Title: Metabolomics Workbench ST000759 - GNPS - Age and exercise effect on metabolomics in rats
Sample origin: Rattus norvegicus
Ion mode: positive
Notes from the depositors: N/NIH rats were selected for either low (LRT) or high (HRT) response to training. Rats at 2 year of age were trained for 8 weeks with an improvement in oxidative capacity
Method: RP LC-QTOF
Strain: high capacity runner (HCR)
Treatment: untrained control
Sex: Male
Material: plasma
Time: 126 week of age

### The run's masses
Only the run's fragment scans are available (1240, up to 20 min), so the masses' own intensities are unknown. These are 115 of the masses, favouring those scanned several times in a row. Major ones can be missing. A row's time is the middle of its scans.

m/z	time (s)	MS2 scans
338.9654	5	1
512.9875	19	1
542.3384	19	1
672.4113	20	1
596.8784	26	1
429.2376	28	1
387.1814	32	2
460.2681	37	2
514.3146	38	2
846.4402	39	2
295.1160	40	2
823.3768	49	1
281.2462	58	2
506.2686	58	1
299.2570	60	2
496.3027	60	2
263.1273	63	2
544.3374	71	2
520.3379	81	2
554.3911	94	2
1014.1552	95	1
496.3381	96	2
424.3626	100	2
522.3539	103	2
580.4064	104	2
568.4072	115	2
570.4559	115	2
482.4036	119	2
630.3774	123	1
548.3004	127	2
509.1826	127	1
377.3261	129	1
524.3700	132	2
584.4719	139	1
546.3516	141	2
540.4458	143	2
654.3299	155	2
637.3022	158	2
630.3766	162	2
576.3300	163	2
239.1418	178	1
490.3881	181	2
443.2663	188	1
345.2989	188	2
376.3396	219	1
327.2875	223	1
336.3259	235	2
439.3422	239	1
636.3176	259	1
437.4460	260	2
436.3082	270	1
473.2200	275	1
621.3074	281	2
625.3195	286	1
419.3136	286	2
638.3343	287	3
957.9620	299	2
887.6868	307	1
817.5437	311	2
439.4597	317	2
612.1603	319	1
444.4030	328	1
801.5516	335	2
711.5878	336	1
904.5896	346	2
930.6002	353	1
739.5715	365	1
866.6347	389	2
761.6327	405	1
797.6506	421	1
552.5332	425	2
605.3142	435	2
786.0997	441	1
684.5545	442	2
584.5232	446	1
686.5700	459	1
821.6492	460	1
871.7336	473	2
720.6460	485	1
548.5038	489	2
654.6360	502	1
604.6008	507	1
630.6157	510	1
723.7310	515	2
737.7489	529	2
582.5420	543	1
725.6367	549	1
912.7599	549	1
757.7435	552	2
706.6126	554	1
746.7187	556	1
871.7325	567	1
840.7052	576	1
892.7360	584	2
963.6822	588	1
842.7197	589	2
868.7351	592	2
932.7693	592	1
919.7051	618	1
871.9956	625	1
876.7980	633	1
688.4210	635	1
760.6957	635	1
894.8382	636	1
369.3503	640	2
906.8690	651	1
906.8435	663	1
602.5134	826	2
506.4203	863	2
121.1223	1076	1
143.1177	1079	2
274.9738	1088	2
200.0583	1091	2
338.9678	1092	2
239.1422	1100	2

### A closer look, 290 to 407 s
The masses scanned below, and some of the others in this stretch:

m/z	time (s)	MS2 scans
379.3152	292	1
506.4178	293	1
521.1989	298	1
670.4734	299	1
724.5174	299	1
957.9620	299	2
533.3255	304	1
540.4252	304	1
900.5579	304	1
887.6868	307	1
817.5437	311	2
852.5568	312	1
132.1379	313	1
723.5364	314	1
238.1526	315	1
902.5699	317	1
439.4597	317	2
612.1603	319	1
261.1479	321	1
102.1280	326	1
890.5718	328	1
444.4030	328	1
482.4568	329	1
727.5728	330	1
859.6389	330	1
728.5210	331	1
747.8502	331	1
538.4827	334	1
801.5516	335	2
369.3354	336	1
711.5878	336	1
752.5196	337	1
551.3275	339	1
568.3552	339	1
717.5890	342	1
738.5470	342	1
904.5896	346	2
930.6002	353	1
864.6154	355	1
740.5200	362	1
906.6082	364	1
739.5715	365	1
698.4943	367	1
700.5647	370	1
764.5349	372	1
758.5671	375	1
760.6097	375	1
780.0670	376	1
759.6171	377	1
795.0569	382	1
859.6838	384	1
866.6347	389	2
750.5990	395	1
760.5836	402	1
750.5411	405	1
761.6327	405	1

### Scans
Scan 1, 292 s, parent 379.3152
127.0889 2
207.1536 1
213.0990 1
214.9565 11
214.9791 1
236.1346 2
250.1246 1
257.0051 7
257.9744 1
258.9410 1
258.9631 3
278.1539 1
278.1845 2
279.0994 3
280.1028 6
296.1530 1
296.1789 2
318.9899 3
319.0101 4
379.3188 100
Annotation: Tentative composition C22H44NaO3+. This ion alone may not settle the call.

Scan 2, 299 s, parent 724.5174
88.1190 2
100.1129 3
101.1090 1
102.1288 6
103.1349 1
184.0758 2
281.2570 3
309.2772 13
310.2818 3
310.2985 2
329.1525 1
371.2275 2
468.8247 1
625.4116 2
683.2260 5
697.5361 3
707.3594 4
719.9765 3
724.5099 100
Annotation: By mass alone: 102.1288 C6H16N+, 100.1129 C6H14N+. Formula: undetermined. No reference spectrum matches.

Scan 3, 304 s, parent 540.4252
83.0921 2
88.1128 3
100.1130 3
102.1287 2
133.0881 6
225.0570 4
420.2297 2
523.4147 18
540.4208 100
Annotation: By mass alone: 102.1287 C6H16N+, 100.1130 C6H14N+, 88.1128 C5H14N+. Formula: undetermined. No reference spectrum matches.

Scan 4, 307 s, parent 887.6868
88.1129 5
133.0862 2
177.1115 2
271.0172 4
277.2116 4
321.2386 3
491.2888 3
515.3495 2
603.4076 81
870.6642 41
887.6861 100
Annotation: Precursor loses NH3 to 870.6642. By mass alone: 88.1129 C5H14N+. Formula: undetermined. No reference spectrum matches.

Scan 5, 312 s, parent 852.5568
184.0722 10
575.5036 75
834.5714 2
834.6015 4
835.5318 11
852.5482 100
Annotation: Lipid: PI 34:2 (C43H79O13P, [M+NH4]+).
Assigned peaks:
  835.5318: C43H80O13P+ (loss of NH3)
  575.5036: C37H67O4+

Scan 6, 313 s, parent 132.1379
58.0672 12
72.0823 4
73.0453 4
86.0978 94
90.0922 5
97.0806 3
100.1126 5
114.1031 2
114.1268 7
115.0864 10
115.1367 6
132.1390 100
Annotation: Tentative composition C7H18NO+. The call may need more than this one scan.

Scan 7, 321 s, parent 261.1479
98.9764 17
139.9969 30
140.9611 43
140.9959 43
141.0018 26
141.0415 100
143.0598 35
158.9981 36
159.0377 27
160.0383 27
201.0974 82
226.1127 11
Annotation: Precursor loses H2O + NH3 to 226.1127. Formula: undetermined. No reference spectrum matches.

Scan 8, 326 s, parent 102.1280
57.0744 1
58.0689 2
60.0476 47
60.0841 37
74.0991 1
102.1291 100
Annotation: Tentative composition C6H16N+.

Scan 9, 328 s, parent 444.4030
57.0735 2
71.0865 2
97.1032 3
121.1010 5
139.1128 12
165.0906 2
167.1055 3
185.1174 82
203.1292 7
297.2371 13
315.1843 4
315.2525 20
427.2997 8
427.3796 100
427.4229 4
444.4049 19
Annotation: Composition C26H54NO4+; not identified further. (p = 1.00). Class: Fatty Acyls.
Assigned peaks:
  444.4049: precursor
  427.3796: C26H51O4+ (loss of NH3)
  315.2525: C18H35O4+ (loss of C8H19N)
  203.1292: C10H19O4+
  185.1174: C10H17O3+
  139.1128: C9H15O+
  121.1010: C9H13+

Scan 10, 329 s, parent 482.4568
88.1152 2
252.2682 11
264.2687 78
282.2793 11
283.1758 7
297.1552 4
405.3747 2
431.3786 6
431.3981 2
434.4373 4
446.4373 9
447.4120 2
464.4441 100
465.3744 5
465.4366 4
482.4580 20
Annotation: Lipid: Cer 18:1;O2/12:0 (C30H59NO3, [M+H]+).
Assigned peaks:
  482.4580: precursor
  446.4373: C30H56NO+ (loss of 2 H2O)
  282.2793: C18H36NO+
  264.2687: C18H34N+
  252.2682: C17H34N+

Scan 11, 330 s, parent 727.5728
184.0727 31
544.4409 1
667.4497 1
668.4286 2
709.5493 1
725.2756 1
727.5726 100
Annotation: Fragments are those of a sphingomyelin. Mass fits SM 36:3;O2, C41H79N2O6P, as [M+H]+.
Assigned peaks:
  727.5726: precursor
  184.0727: C5H15NO4P+

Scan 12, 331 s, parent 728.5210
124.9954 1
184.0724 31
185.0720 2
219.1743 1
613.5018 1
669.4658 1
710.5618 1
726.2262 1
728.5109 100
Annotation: [M+H]+ of PC 32:3, C40H74NO8P (rule-based lipid annotation). Only the total of carbons and double bonds is known.

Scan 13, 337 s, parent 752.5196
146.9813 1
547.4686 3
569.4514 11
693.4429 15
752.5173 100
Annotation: Composition C40H76NNaO8P+; not identified further.

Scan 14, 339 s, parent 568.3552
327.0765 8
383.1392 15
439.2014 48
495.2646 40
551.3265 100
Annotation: Likely formula C34H47O4P ([M+NH4]+, ion C34H51NO4P+). (p = 0.90).
Possible structures for C34H47O4P [M+NH4]+ (probability):
  bis(2,4-ditert-butylphenyl) phenyl phosphate, CC(C)(C)c1ccc(OP(=O)(Oc2ccccc2)Oc2ccc(C(C)(C)C)cc2C(C)(C)C)c(C(C)(C)C)c1: 22%
  CC(C)(C)c1ccc(OP(=O)(Oc2ccc(C(C)(C)C)cc2)Oc2ccc(C(C)(C)C)cc2C(C)(C)C)cc1 (in silico): 12%
  none of these: 66%
Assigned peaks:
  551.3265: C34H48O4P+ (loss of NH3)
  495.2646: C30H40O4P+ (loss of C4H11N)
  439.2014: C26H32O4P+ (loss of C8H19N)
  383.1392: C22H24O4P+ (loss of C12H27N)

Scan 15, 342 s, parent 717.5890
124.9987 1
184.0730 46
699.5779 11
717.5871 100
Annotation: Lipid SM 35:1;O2 (C40H81N2O6P, [M+H]+); chains and positions are not fixed. (p = 0.98).
Assigned peaks:
  717.5871: precursor
  699.5779: C40H80N2O5P+ (loss of H2O)
  184.0730: C5H15NO4P+

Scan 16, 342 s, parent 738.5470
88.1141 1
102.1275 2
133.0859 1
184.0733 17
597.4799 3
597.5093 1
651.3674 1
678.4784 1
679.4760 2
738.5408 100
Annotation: Precursor loses C3H9N to 679.4760. By mass alone: 102.1275 C6H16N+. Formula: undetermined. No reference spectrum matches.

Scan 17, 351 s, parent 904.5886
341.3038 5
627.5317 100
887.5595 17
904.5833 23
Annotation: Tentative composition C47H87NO13P+. This ion alone may not settle the call.

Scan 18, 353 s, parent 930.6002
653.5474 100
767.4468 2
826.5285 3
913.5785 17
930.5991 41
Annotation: Lipid: PI 40:5 (C49H85O13P, [M+NH4]+).
Assigned peaks:
  930.5991: precursor
  913.5785: C49H86O13P+ (loss of NH3)
  653.5474: C36H78O7P+

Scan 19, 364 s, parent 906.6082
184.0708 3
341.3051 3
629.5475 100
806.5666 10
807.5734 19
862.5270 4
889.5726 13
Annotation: Level 3: PI 38:3 | C47H85O13P | [M+NH4]+.
Assigned peaks:
  807.5734: C43H84O11P+ (loss of C4H5NO2)

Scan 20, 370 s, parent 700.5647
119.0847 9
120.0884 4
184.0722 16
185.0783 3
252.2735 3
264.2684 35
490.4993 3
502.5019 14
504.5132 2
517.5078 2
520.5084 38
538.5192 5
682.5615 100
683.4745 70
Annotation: Tentative composition C40H78NO8+. A better scan would help confirm this. (p = 0.58).
Assigned peaks:
  682.5615: C40H76NO7+ (loss of H2O)
  538.5192: C34H68NO3+ (loss of C6H10O5)
  520.5084: C34H66NO2+ (loss of C6H12O6)
  502.5019: C34H64NO+ (loss of C6H14O7)
  264.2684: C18H34N+

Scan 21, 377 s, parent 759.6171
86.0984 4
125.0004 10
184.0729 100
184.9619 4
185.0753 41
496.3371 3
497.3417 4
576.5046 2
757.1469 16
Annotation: Tentatively the lipid SM 37:3;O2 (C42H81N2O6P, [M+NH4]+). The selected precursor is its M+1 isotope peak. (p = 0.65)

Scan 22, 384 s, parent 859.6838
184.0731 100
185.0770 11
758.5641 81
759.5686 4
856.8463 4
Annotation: Tentative composition C48H96N2O8P+. This ion alone may not settle the call. (p = 0.55).
Assigned peaks:
  184.0731: C5H15NO4P+

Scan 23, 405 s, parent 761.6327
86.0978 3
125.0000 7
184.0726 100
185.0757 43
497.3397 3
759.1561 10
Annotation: Tentatively the lipid SM 37:2;O2 (C42H83N2O6P, [M+NH4]+). The selected precursor is its M+1 isotope peak. (p = 0.58)

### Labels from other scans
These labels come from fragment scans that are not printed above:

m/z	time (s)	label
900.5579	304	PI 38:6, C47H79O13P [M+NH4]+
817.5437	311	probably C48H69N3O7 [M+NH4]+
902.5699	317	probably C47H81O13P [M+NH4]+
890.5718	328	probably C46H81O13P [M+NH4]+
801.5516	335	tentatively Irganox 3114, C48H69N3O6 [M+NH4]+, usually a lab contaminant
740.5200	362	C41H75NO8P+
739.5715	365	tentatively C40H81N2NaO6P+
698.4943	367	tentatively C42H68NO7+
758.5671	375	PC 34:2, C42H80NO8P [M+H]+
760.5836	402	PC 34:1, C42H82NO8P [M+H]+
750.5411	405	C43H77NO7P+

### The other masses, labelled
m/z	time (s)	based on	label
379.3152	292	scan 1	tentatively C22H44NaO3+
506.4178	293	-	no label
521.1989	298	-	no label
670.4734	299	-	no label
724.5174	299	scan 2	no label
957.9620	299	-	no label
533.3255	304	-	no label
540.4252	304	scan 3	no label
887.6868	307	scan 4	no label
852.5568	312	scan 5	PI 34:2, C43H79O13P [M+NH4]+
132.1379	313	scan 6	tentatively C7H18NO+
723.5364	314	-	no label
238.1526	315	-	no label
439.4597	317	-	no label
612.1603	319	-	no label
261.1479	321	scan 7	no label
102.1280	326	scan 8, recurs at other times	tentatively C6H16N+ (perhaps background, or a peak's tail)
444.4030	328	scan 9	C26H54NO4+
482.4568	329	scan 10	Cer 18:1;O2/12:0, C30H59NO3 [M+H]+
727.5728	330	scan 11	SM 36:3;O2, C41H79N2O6P [M+H]+
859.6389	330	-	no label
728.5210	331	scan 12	PC 32:3, C40H74NO8P [M+H]+
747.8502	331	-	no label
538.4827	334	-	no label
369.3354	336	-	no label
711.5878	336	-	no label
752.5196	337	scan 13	probably C40H76NNaO8P+
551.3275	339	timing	probably [M+H]+ of the molecule that gives 568.3552 (C34H47O4P)
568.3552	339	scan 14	probably C34H47O4P [M+NH4]+
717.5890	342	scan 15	SM 35:1;O2, C40H81N2O6P [M+H]+
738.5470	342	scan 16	no label
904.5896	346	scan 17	tentatively C47H87NO13P+
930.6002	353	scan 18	PI 40:5, C49H85O13P [M+NH4]+
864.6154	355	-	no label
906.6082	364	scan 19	PI 38:3, C47H85O13P [M+NH4]+
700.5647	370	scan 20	tentatively C40H78NO8+
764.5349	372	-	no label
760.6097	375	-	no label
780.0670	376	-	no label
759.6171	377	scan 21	perhaps an isotope peak of C42H85N3O6P+
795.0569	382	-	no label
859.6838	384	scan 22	tentatively C48H96N2O8P+
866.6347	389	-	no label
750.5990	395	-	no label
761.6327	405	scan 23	perhaps an isotope peak of C42H87N3O6P+

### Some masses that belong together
- At 339 s, 2 masses probably come from one molecule, C34H47O4P: 568.3552 [M+NH4]+ and 551.3275 [M+H]+.